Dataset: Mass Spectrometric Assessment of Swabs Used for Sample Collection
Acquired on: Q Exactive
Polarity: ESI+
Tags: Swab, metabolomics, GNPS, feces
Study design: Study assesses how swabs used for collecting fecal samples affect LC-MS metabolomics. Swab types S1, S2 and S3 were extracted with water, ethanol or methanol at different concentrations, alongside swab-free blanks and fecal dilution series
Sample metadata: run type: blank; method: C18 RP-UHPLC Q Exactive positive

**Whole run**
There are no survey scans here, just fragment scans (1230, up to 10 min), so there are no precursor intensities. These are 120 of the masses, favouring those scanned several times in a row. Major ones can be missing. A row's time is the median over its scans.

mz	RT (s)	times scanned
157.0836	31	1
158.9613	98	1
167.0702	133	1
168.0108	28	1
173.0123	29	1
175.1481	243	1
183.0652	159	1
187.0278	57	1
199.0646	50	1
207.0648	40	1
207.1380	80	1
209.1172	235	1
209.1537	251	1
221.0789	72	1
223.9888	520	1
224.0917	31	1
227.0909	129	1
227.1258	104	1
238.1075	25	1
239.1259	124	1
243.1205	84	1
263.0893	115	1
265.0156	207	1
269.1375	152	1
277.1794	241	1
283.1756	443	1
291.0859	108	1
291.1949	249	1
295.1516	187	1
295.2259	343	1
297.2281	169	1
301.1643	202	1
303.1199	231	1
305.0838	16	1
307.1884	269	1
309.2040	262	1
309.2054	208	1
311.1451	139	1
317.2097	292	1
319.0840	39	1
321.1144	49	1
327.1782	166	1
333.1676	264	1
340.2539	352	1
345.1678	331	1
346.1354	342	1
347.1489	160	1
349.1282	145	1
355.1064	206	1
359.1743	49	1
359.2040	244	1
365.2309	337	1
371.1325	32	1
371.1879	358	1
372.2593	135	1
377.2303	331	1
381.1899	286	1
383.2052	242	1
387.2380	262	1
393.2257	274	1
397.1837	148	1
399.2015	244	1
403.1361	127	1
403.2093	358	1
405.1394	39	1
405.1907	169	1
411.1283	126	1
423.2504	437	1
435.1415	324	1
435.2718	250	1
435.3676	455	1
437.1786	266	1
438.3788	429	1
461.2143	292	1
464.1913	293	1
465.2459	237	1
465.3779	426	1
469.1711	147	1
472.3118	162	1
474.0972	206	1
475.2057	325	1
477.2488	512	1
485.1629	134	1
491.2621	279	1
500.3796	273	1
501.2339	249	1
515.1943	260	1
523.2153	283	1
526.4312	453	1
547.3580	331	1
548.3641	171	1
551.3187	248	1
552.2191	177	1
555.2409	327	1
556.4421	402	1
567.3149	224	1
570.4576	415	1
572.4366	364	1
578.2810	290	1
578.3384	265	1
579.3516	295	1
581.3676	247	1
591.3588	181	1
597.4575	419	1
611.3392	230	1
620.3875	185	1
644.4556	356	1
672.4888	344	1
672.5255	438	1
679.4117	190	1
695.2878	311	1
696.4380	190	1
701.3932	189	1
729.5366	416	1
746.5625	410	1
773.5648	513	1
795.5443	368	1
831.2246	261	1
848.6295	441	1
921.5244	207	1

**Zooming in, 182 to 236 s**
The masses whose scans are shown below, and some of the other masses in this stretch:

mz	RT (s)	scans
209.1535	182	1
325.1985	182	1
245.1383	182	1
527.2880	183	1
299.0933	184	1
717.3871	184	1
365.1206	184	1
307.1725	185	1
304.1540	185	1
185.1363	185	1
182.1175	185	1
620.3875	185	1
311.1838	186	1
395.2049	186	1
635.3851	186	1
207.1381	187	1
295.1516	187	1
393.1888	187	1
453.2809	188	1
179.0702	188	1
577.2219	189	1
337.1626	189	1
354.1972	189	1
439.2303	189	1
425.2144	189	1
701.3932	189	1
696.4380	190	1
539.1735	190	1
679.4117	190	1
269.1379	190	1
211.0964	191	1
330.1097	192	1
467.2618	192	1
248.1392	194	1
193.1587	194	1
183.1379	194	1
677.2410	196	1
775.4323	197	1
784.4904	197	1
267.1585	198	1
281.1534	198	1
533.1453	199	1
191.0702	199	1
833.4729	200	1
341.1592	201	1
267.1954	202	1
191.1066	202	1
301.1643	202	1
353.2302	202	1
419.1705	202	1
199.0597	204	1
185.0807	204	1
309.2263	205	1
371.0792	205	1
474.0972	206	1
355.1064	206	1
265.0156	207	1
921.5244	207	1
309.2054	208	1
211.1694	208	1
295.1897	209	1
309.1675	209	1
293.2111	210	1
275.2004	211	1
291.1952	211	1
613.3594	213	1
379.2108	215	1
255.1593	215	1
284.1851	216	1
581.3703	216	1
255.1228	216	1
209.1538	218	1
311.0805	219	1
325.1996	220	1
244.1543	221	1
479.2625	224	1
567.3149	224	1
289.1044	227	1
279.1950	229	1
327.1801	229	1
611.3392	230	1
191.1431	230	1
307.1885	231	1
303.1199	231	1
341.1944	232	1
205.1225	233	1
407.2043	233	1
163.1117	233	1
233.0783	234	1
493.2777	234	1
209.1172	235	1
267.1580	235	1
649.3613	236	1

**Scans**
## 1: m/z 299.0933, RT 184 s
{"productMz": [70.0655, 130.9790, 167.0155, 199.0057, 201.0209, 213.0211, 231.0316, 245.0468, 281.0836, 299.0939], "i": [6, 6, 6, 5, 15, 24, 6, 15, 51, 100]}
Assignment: Likely iron adduct ion: FeC13H23O4+. Estimated probability 0.92.

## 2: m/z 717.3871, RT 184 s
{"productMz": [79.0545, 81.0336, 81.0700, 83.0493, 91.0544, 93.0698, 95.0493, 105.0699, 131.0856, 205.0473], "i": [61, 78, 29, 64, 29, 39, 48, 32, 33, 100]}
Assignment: Low-mass fragments fit 131.0856 C10H11+, 105.0699 C8H9+, 95.0493 C6H7O+, 93.0698 C7H9+, 91.0544 C7H7+, 83.0493 C5H7O+, 81.0700 C6H9+, 81.0336 C5H5O+, 79.0545 C6H7+. No confident formula. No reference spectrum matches.

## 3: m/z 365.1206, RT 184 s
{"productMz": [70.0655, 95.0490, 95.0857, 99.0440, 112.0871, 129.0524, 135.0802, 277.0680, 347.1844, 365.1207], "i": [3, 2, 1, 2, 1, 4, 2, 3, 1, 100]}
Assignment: Low-mass fragments fit 112.0871 C5H10N3+, 99.0440 C5H7O2+, 95.0857 C7H11+, 95.0490 C6H7O+, 70.0655 C4H8N+. Candidate ion formulas, none certain: C14H17N6O6+ 0.13. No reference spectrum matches.

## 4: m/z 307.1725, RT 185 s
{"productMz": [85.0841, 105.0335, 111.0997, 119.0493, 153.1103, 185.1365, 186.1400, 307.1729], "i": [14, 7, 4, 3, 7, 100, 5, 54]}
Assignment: Candidate ion formulas, none certain: C18H27O2S+ 0.57. If right, neutral C18H26O2S, [M+H]+. Under C18H27O2S+: assigned ions: 185.1365 C11H21S+, 105.0335 C7H5O+. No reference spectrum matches.

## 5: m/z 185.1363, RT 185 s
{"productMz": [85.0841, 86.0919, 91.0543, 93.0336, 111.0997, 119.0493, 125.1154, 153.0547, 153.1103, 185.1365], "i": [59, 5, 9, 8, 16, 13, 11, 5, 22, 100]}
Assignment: Losses from the precursor: CH4O to 153.1103, C2H4O2 to 125.1154. No confident formula. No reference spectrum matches.

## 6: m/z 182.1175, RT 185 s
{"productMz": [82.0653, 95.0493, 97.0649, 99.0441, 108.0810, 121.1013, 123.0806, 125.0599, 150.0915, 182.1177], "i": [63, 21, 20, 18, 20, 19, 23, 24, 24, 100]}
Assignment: Composition C10H16NO2+; not identified further. Estimated probability 1.00.
Fragment ions:
182.1177 precursor
150.0915 C9H12NO+ (loss of CH4O)
125.0599 C7H9O2+ (loss of C3H7N)
123.0806 C8H11O+ (loss of C2H5NO)
121.1013 C9H13+ (loss of CH3NO2)
108.0810 C7H10N+ (loss of C3H6O2)
99.0441 C5H7O2+ (loss of C5H9N)
97.0649 C6H9O+ (loss of C4H7NO)
95.0493 C6H7O+ (loss of C4H9NO)
82.0653 C5H8N+

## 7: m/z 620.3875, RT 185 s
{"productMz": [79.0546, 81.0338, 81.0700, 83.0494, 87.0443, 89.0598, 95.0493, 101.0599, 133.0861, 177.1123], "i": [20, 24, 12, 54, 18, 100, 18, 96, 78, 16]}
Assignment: Ion C27H58NO14+, likely [M+NH4]+ of C27H54O14; structure open. Estimated probability 0.91.
Chance of each structure for C27H54O14 [M+NH4]+:
CCOC(=O)CCOCCOCCOCCOCCOCCOCCOCCOCCOCCOCCOCCO: 0.51
CCC(=O)OCCOCCOCCOCCOCCOCCOCCOCCOCCOCCOCCOCCO (in silico): 0.03
something else: 0.46
Fragment ions:
177.1123 C8H17O4+
133.0861 C6H13O3+
101.0599 C5H9O2+
95.0493 C6H7O+
89.0598 C4H9O2+
87.0443 C4H7O2+
83.0494 C5H7O+
81.0700 C6H9+
81.0338 C5H5O+
79.0546 C6H7+

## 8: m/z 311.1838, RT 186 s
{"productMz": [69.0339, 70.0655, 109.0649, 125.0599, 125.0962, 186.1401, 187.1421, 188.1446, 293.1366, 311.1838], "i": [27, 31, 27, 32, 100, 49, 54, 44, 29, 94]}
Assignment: Low-mass fragments fit 125.0962 C8H13O+, 125.0599 C7H9O2+, 109.0649 C7H9O+, 70.0655 C4H8N+, 69.0339 C4H5O+. No confident formula. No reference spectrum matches.

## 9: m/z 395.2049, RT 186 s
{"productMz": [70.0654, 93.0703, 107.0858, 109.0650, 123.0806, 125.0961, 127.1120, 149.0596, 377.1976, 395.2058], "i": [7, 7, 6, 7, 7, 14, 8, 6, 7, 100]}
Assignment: Low-mass fragments fit 127.1120 C8H15O+, 125.0961 C8H13O+, 123.0806 C8H11O+, 109.0650 C7H9O+, 107.0858 C8H11+, 93.0703 C7H9+, 70.0654 C4H8N+. No confident formula. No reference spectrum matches.

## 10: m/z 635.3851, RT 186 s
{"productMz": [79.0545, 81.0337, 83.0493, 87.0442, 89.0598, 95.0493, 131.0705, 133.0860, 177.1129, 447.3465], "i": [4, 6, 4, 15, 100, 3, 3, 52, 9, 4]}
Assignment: Likely HO-PEG14-OH, OCCOCCOCCOCCOCCOCCOCCOCCOCCOCCOCCOCCOCCOCCO or a close isomer (C28H58O15, [M+H]+). Estimated probability 0.80.
Chance of each structure for C28H58O15 [M+H]+:
HO-PEG14-OH, OCCOCCOCCOCCOCCOCCOCCOCCOCCOCCOCCOCCOCCOCCO: 0.50
something else: 0.50
Fragment ions:
177.1129 C8H17O4+
133.0860 C6H13O3+
89.0598 C4H9O2+
87.0442 C4H7O2+
83.0493 C5H7O+
81.0337 C5H5O+

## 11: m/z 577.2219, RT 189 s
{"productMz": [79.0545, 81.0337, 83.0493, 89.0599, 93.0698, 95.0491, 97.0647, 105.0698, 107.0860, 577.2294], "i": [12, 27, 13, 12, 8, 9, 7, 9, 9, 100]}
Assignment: Low-mass fragments fit 107.0860 C8H11+, 105.0698 C8H9+, 97.0647 C6H9O+, 95.0491 C6H7O+, 93.0698 C7H9+, 89.0599 C4H9O2+, 83.0493 C5H7O+, 81.0337 C5H5O+, 79.0545 C6H7+. Candidate ion formulas, none certain: C36H33O7+ 0.48. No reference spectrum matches.

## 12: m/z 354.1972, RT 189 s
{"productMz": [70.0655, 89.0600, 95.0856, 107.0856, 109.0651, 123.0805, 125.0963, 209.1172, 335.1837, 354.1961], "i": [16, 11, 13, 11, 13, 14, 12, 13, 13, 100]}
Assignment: Low-mass fragments fit 125.0963 C8H13O+, 123.0805 C8H11O+, 109.0651 C7H9O+, 107.0856 C8H11+, 95.0856 C7H11+, 89.0600 C4H9O2+, 70.0655 C4H8N+. No confident formula. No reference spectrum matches.

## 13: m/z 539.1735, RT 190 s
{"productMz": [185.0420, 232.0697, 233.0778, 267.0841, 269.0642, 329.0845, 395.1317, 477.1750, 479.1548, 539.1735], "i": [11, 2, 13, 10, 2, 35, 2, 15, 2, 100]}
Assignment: Ion C23H32NaO13+, likely [M+Na]+ of C23H32O13; structure open. Estimated probability 0.97. Class: Saccharolipids.
Chance of each structure for C23H32O13 [M+Na]+:
COc1cc(C=CCO)cc(OC)c1OC1OC(COC(=O)CC(C)(O)CC(=O)O)C(O)C(O)C1O: 0.44
COC(=O)CCc1ccc(OC)cc1OC1OC(COC(=O)CC(C)(O)CC(=O)O)C(O)C(O)C1O: 0.05
something else: 0.51
Fragment ions:
539.1735 precursor
477.1750 C22H30NaO10+ (loss of CH2O3)
395.1317 C17H24NaO9+
329.0845 C12H18NaO9+
269.0642 C10H14NaO7+
267.0841 C11H16NaO6+
233.0778 C11H14NaO4+
185.0420 C6H10NaO5+

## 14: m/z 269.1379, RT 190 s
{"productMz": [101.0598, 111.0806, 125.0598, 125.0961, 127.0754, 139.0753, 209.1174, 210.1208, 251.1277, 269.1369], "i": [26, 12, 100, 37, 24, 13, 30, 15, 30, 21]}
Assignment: Composition C14H21O5+; not identified further. Estimated probability 0.93.
Fragment ions:
269.1369 precursor
251.1277 C14H19O4+ (loss of H2O)
209.1174 C12H17O3+ (loss of C2H4O2)
139.0753 C8H11O2+
127.0754 C7H11O2+
125.0961 C8H13O+
125.0598 C7H9O2+
111.0806 C7H11O+
101.0598 C5H9O2+

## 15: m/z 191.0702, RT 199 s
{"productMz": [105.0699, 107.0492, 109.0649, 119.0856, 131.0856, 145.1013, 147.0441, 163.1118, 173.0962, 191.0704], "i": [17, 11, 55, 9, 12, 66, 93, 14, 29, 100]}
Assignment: Composition C11H11O3+; not identified further. Estimated probability 1.00.
Fragment ions:
191.0704 precursor
147.0441 C9H7O2+ (loss of C2H4O)
119.0856 C9H11+ (loss of C2O3)
109.0649 C7H9O+ (loss of C4H2O2)
107.0492 C7H7O+ (loss of C4H4O2)
105.0699 C8H9+ (loss of C3H2O3)

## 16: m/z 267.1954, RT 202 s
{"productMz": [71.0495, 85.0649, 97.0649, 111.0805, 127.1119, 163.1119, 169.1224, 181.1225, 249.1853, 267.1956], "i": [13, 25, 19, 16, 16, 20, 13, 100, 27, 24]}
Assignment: Composition C16H27O3+; not identified further. Estimated probability 0.98.
Fragment ions:
267.1956 precursor
249.1853 C16H25O2+ (loss of H2O)
181.1225 C11H17O2+ (loss of C5H10O)
169.1224 C10H17O2+ (loss of C6H10O)
163.1119 C11H15O+
127.1119 C8H15O+
111.0805 C7H11O+
97.0649 C6H9O+
85.0649 C5H9O+
71.0495 C4H7O+

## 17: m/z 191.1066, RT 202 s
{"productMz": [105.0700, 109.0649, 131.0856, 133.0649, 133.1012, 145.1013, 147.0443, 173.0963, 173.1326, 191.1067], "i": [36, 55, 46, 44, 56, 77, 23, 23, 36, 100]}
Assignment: Composition C12H15O2+; not identified further. Estimated probability 1.00.
Fragment ions:
191.1067 precursor
173.0963 C12H13O+ (loss of H2O)
147.0443 C9H7O2+ (loss of C3H8)
145.1013 C11H13+ (loss of CH2O2)
133.1012 C10H13+ (loss of C2H2O2)
133.0649 C9H9O+ (loss of C3H6O)
131.0856 C10H11+ (loss of C2H4O2)
109.0649 C7H9O+ (loss of C5H6O)
105.0700 C8H9+ (loss of C4H6O2)

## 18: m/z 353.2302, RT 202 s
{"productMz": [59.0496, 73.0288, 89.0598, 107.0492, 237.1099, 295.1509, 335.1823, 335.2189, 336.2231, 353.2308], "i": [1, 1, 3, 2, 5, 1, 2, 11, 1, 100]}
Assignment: Ion C18H34NaO5+, likely [M+Na]+ of C18H34O5; structure open. Estimated probability 0.95.
Fragment ions:
353.2308 precursor
335.2189 C18H32NaO4+ (loss of H2O)
295.1509 C14H24NaO5+ (loss of C4H10)
237.1099 C11H18NaO4+
107.0492 C7H7O+
73.0288 C3H5O2+
59.0496 C3H7O+

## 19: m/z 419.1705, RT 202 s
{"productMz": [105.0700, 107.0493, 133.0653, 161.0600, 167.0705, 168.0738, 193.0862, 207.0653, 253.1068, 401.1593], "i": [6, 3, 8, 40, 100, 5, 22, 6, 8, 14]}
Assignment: Ion C22H27O8+, likely [M+H]+ of C22H26O8; structure open. Estimated probability 0.96. Class: Furanoid lignans.
Chance of each structure for C22H26O8 [M+H]+:
3,4-bis[(4-hydroxy-3,5-dimethoxyphenyl)methyl]oxolan-2-one, COc1cc(CC2COC(=O)C2Cc2cc(OC)c(O)c(OC)c2)cc(OC)c1O (in silico): 0.11
something else: 0.89
Fragment ions:
401.1593 C22H25O7+ (loss of H2O)
253.1068 C13H17O5+
207.0653 C11H11O4+
193.0862 C11H13O3+
167.0705 C9H11O3+
161.0600 C10H9O2+
133.0653 C9H9O+
105.0700 C8H9+

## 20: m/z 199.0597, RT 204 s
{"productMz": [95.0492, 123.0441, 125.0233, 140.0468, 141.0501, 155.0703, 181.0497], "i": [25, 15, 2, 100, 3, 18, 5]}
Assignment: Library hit: Syringic acid; C9H10O5; [M+H]+; c1(OC)cc(C(=O)O)cc(OC)c1O. A positional isomer or stereoisomer could give the same spectrum. Belongs to Benzenoids > Benzene and substituted derivatives.
Fragment ions:
181.0497 C9H9O4+ (loss of H2O)
155.0703 C8H11O3+ (loss of CO2)
140.0468 C7H8O3+•
125.0233 C6H5O3+ (loss of C3H6O2)
123.0441 C7H7O2+ (loss of C2H4O3)
95.0492 C6H7O+

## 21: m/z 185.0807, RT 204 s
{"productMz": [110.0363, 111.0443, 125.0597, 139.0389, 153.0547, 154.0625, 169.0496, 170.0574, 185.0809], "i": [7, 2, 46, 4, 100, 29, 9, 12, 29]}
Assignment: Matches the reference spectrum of 3,4,5-Trimethoxyphenol. Formula C9H12O4, ion [M+H]+, structure COc1cc(O)cc(OC)c1OC. A positional isomer or stereoisomer could give the same spectrum. Class: Benzenoids / Phenols.
Fragment ions:
185.0809 precursor
170.0574 C8H10O4+•
154.0625 C8H10O3+•
153.0547 C8H9O3+ (loss of CH4O)
139.0389 C7H7O3+ (loss of C2H6O)
125.0597 C7H9O2+ (loss of C2H4O2)
111.0443 C6H7O2+ (loss of C3H6O2)

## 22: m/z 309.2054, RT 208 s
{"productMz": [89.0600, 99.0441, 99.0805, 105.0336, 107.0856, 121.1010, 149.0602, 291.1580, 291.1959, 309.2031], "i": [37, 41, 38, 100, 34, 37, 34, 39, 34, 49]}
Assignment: Ion C18H29O4+, likely [M+H]+ of C18H28O4; structure open. Estimated probability 0.93.
Fragment ions:
309.2031 precursor
291.1959 C18H27O3+ (loss of H2O)
149.0602 C9H9O2+
121.1010 C9H13+
107.0856 C8H11+
105.0336 C7H5O+
99.0805 C6H11O+
99.0441 C5H7O2+

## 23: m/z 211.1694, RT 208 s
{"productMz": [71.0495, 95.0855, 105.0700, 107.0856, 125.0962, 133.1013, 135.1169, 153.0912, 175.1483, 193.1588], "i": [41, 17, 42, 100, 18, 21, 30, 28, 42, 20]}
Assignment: Ion C13H23O2+, likely [M+H]+ of C13H22O2; structure open. Estimated probability 0.91.
Chance of each structure for C13H22O2 [M+H]+:
CC(=O)CCC=C(C)CCC(=O)C(C)C (in silico): 0.09
C=C1CCC(O)C(C)(C)C1CCC(C)=O: 0.07
4-(4-hydroxy-2,6,6-trimethylcyclohexen-1-yl)butan-2-one, CC(=O)CCC1=C(C)CC(O)CC1(C)C: 0.04
something else: 0.80
Fragment ions:
193.1588 C13H21O+ (loss of H2O)
175.1483 C13H19+ (loss of 2 H2O)
153.0912 C9H13O2+ (loss of C4H10)
135.1169 C10H15+ (loss of C3H8O2)
133.1013 C10H13+
125.0962 C8H13O+ (loss of C5H10O)
107.0856 C8H11+
105.0700 C8H9+
95.0855 C7H11+
71.0495 C4H7O+

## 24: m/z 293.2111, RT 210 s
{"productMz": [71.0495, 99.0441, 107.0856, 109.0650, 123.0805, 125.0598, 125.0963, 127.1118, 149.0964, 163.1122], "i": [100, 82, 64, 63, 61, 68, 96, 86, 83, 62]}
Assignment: Composition C18H29O3+; not identified further. Estimated probability 1.00.
Fragment ions:
163.1122 C11H15O+
149.0964 C10H13O+
127.1118 C8H15O+
125.0963 C8H13O+
125.0598 C7H9O2+
123.0805 C8H11O+
109.0650 C7H9O+
107.0856 C8H11+
99.0441 C5H7O2+
71.0495 C4H7O+

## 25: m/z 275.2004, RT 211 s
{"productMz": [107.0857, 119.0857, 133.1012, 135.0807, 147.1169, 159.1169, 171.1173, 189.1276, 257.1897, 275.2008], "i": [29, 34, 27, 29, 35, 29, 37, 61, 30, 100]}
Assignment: Composition C18H27O2+; not identified further. Estimated probability 1.00.
Fragment ions:
275.2008 precursor
257.1897 C18H25O+ (loss of H2O)
189.1276 C13H17O+ (loss of C5H10O)
171.1173 C13H15+
159.1169 C12H15+
147.1169 C11H15+
135.0807 C9H11O+
133.1012 C10H13+
119.0857 C9H11+
107.0857 C8H11+

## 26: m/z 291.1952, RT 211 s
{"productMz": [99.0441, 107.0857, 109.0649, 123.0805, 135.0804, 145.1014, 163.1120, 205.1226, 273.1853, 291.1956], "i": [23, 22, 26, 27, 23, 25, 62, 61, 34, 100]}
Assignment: Appears at about the same time as scan 22, and the two masses fit one molecule, C18H28O4, as [M+H]+ there and [M+H-H2O]+ here. So this ion is probably C18H27O3+.
Fragment ions:
291.1956 precursor
273.1853 C18H25O2+ (loss of H2O)
205.1226 C13H17O2+ (loss of C5H10O)
163.1120 C11H15O+
145.1014 C11H13+
135.0804 C9H11O+
123.0805 C8H11O+
109.0649 C7H9O+
107.0857 C8H11+
99.0441 C5H7O2+

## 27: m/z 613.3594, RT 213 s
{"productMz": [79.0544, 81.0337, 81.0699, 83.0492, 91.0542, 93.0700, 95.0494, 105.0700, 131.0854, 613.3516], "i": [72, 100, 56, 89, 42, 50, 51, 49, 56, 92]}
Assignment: Low-mass fragments fit 131.0854 C10H11+, 105.0700 C8H9+, 95.0494 C6H7O+, 93.0700 C7H9+, 91.0542 C7H7+, 83.0492 C5H7O+, 81.0699 C6H9+, 81.0337 C5H5O+, 79.0544 C6H7+. Candidate ion formulas, none certain: C32H53O11+ 0.23. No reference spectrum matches.

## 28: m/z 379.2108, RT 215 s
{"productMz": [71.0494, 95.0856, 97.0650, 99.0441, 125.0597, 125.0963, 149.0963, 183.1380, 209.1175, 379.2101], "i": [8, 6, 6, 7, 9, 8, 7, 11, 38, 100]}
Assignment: Precursor ion composition C21H31O6+; no structure assigned.
Fragment ions:
379.2101 precursor
209.1175 C12H17O3+
183.1380 C11H19O2+
149.0963 C10H13O+
125.0963 C8H13O+
125.0597 C7H9O2+
99.0441 C5H7O2+
97.0650 C6H9O+
95.0856 C7H11+
71.0494 C4H7O+

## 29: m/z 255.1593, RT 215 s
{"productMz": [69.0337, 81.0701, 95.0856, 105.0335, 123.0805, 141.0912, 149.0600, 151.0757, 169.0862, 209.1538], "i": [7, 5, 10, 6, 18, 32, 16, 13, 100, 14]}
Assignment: Composition C14H23O4+; not identified further. Estimated probability 1.00.
Fragment ions:
209.1538 C13H21O2+ (loss of CH2O2)
169.0862 C9H13O3+ (loss of C5H10O)
151.0757 C9H11O2+
141.0912 C8H13O2+
123.0805 C8H11O+
105.0335 C7H5O+
95.0856 C7H11+
81.0701 C6H9+
69.0337 C4H5O+

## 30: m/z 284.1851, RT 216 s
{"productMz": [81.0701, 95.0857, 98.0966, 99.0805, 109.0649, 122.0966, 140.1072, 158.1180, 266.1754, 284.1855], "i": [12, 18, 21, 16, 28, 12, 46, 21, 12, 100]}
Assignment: Composition C15H26NO4+; not identified further. Estimated probability 1.00.
Fragment ions:
284.1855 precursor
266.1754 C15H24NO3+ (loss of H2O)
158.1180 C8H16NO2+
140.1072 C8H14NO+
122.0966 C8H12N+
109.0649 C7H9O+
99.0805 C6H11O+
98.0966 C6H12N+
95.0857 C7H11+
81.0701 C6H9+

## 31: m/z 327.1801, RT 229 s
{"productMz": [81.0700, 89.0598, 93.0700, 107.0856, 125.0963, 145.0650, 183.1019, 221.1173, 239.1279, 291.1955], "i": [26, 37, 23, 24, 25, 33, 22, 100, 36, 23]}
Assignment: Ion C17H27O6+, likely [M+H]+ of C17H26O6; structure open. Estimated probability 0.77.
Fragment ions:
239.1279 C13H19O4+ (loss of C4H8O2)
221.1173 C13H17O3+
183.1019 C10H15O3+
145.0650 C10H9O+
125.0963 C8H13O+
107.0856 C8H11+
93.0700 C7H9+
89.0598 C4H9O2+
81.0700 C6H9+

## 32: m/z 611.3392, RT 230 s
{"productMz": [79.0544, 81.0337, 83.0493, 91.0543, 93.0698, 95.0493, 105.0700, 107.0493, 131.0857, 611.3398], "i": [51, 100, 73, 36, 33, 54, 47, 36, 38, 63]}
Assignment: Low-mass fragments fit 131.0857 C10H11+, 107.0493 C7H7O+, 105.0700 C8H9+, 95.0493 C6H7O+, 93.0698 C7H9+, 91.0543 C7H7+, 83.0493 C5H7O+, 81.0337 C5H5O+, 79.0544 C6H7+. No confident formula. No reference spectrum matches.

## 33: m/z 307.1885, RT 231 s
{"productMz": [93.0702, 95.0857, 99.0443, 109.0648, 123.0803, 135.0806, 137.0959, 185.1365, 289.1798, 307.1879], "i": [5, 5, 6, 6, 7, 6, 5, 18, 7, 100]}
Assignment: Low-mass fragments fit 109.0648 C7H9O+, 99.0443 C5H7O2+, 95.0857 C7H11+, 93.0702 C7H9+. No confident formula. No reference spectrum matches.

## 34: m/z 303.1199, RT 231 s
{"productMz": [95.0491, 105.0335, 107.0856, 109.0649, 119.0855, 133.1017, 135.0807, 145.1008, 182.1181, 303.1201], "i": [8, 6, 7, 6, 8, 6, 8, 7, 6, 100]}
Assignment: Ion C15H20NaO5+, likely [M+Na]+ of C15H20O5; structure open. Estimated probability 1.00.
Chance of each structure for C15H20O5 [M+Na]+:
Phaseic acid, CC(C=CC1(O)C2(C)COC1(C)CC(=O)C2)=CC(=O)O: 0.39
CC(C=CC12OCC1(O)CC(=O)CC2(C)C)=CC(=O)O: 0.05
CC1=CC2OC3C(O)C(O)C(C)(C2(C=O)CC1)C31CO1: 0.03
something else: 0.53
Fragment ions:
303.1201 precursor
145.1008 C11H13+
135.0807 C9H11O+
133.1017 C10H13+
119.0855 C9H11+
109.0649 C7H9O+
107.0856 C8H11+
105.0335 C7H5O+
95.0491 C6H7O+

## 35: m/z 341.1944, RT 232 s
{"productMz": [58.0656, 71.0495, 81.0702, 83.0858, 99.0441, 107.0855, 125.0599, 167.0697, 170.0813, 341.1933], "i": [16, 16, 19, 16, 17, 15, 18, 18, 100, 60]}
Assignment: Low-mass fragments fit 125.0599 C7H9O2+, 107.0855 C8H11+, 99.0441 C5H7O2+, 83.0858 C6H11+, 81.0702 C6H9+, 71.0495 C4H7O+, 58.0656 C3H8N+. No confident formula. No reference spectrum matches.

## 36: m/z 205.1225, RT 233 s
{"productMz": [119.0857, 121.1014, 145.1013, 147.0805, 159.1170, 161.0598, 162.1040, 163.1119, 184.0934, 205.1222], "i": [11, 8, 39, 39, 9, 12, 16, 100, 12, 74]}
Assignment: Best ion formula, uncertain: C13H17O2+. Estimated probability 0.63.
Fragment ions:
205.1222 precursor
163.1119 C11H15O+ (loss of C2H2O)
162.1040 C11H14O+•
161.0598 C10H9O2+ (loss of C3H8)
159.1170 C12H15+ (loss of CH2O2)
147.0805 C10H11O+ (loss of C3H6O)
145.1013 C11H13+ (loss of C2H4O2)
121.1014 C9H13+ (loss of C4H4O2)
119.0857 C9H11+ (loss of C4H6O2)

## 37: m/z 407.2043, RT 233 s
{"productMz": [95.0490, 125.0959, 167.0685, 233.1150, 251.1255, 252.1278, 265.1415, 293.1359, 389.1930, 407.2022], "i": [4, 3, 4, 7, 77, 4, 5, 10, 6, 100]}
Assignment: Best ion formula, uncertain: C20H32NaO7+. Estimated probability 0.61.
Fragment ions:
407.2022 precursor
389.1930 C20H30NaO6+ (loss of H2O)
293.1359 C14H22NaO5+
265.1415 C13H22NaO4+
251.1255 C12H20NaO4+
233.1150 C12H18NaO3+
167.0685 C7H12NaO3+
125.0959 C8H13O+
95.0490 C6H7O+

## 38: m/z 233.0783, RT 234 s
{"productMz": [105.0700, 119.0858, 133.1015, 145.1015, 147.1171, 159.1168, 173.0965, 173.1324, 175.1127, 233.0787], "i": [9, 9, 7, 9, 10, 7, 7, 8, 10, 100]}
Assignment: Best ion formula, uncertain: C11H14NaO4+. Estimated probability 0.59.
Fragment ions:
233.0787 precursor
119.0858 C9H11+
105.0700 C8H9+

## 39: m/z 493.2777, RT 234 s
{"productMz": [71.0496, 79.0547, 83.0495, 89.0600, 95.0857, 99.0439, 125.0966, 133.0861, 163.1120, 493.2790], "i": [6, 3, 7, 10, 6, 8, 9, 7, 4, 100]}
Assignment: Best ion formula, uncertain: C27H41O8+. Estimated probability 0.69.
Fragment ions:
493.2790 precursor
163.1120 C11H15O+
125.0966 C8H13O+
99.0439 C5H7O2+
95.0857 C7H11+
83.0495 C5H7O+
79.0547 C6H7+
71.0496 C4H7O+

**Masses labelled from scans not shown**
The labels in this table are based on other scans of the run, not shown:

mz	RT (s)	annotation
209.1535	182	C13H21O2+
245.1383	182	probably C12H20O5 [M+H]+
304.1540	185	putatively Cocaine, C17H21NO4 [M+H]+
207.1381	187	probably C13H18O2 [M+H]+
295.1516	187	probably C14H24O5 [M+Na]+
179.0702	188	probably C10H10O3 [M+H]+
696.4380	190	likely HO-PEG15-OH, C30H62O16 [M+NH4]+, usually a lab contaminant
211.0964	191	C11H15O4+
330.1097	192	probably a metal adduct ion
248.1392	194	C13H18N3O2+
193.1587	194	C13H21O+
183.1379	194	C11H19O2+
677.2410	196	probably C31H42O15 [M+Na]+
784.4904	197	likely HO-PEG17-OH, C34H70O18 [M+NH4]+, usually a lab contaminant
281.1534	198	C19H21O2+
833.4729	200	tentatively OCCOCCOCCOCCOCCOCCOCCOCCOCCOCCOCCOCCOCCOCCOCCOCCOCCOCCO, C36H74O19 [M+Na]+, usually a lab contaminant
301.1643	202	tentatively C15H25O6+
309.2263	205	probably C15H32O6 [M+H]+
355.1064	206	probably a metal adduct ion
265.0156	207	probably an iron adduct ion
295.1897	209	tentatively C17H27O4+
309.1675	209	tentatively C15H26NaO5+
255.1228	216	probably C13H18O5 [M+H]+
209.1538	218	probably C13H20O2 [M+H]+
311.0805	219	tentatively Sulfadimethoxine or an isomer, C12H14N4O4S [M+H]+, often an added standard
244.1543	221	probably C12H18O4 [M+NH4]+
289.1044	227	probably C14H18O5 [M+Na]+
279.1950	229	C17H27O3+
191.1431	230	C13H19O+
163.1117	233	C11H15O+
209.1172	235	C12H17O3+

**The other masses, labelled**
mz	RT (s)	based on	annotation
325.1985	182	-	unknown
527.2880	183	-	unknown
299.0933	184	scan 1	probably an iron adduct ion
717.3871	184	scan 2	unknown
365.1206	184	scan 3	unknown
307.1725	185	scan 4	unknown
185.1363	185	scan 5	unknown
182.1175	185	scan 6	C10H16NO2+
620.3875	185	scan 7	probably C27H54O14 [M+NH4]+
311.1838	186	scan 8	unknown
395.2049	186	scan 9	unknown
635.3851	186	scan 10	likely HO-PEG14-OH or an isomer, C28H58O15 [M+H]+, usually a lab contaminant
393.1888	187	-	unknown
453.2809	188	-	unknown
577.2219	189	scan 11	unknown
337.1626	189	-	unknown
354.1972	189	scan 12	unknown
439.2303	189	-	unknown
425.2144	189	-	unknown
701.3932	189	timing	probably [M+Na]+ of the molecule that gives 696.4380 (likely HO-PEG15-OH), usually a lab contaminant
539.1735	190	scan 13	probably C23H32O13 [M+Na]+
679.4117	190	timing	probably [M+H]+ of the molecule that gives 696.4380 (likely HO-PEG15-OH), usually a lab contaminant
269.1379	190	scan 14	C14H21O5+
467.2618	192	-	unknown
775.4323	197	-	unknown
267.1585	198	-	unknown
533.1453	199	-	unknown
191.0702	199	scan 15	C11H11O3+
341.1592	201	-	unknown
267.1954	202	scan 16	C16H27O3+
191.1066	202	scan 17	C12H15O2+
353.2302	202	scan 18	probably C18H34O5 [M+Na]+
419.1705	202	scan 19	probably C22H26O8 [M+H]+
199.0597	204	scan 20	putatively Syringic acid, C9H10O5 [M+H]+
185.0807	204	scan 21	putatively 3,4,5-Trimethoxyphenol, C9H12O4 [M+H]+
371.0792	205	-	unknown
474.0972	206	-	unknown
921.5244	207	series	probably an ethoxylated polymer, in a series with steps of C2H4O
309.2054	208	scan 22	probably C18H28O4 [M+H]+
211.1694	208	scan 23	probably C13H22O2 [M+H]+
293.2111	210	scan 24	C18H29O3+
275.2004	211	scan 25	C18H27O2+
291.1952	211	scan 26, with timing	probably [M+H-H2O]+ of the molecule that gives 309.2054 (C18H28O4)
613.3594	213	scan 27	unknown
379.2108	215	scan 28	C21H31O6+
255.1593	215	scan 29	C14H23O4+
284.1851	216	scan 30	C15H26NO4+
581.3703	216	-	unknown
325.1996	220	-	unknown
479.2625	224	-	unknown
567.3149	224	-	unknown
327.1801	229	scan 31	probably C17H26O6 [M+H]+
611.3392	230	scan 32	unknown
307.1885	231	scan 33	unknown
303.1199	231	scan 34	probably C15H20O5 [M+Na]+
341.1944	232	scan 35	unknown
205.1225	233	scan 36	tentatively C13H17O2+
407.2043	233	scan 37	tentatively C20H32NaO7+
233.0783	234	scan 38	tentatively C11H14NaO4+
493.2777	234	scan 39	tentatively C27H41O8+
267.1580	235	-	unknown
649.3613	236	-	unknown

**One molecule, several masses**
- At 190 s, 3 masses probably come from one molecule, likely HO-PEG15-OH (C30H62O16), usually a lab contaminant: 696.4380 [M+NH4]+, 679.4117 [M+H]+ and 701.3932 [M+Na]+.
- At 208 s, 2 masses probably come from one molecule, C18H28O4: 309.2054 [M+H]+ and 291.1952 [M+H-H2O]+.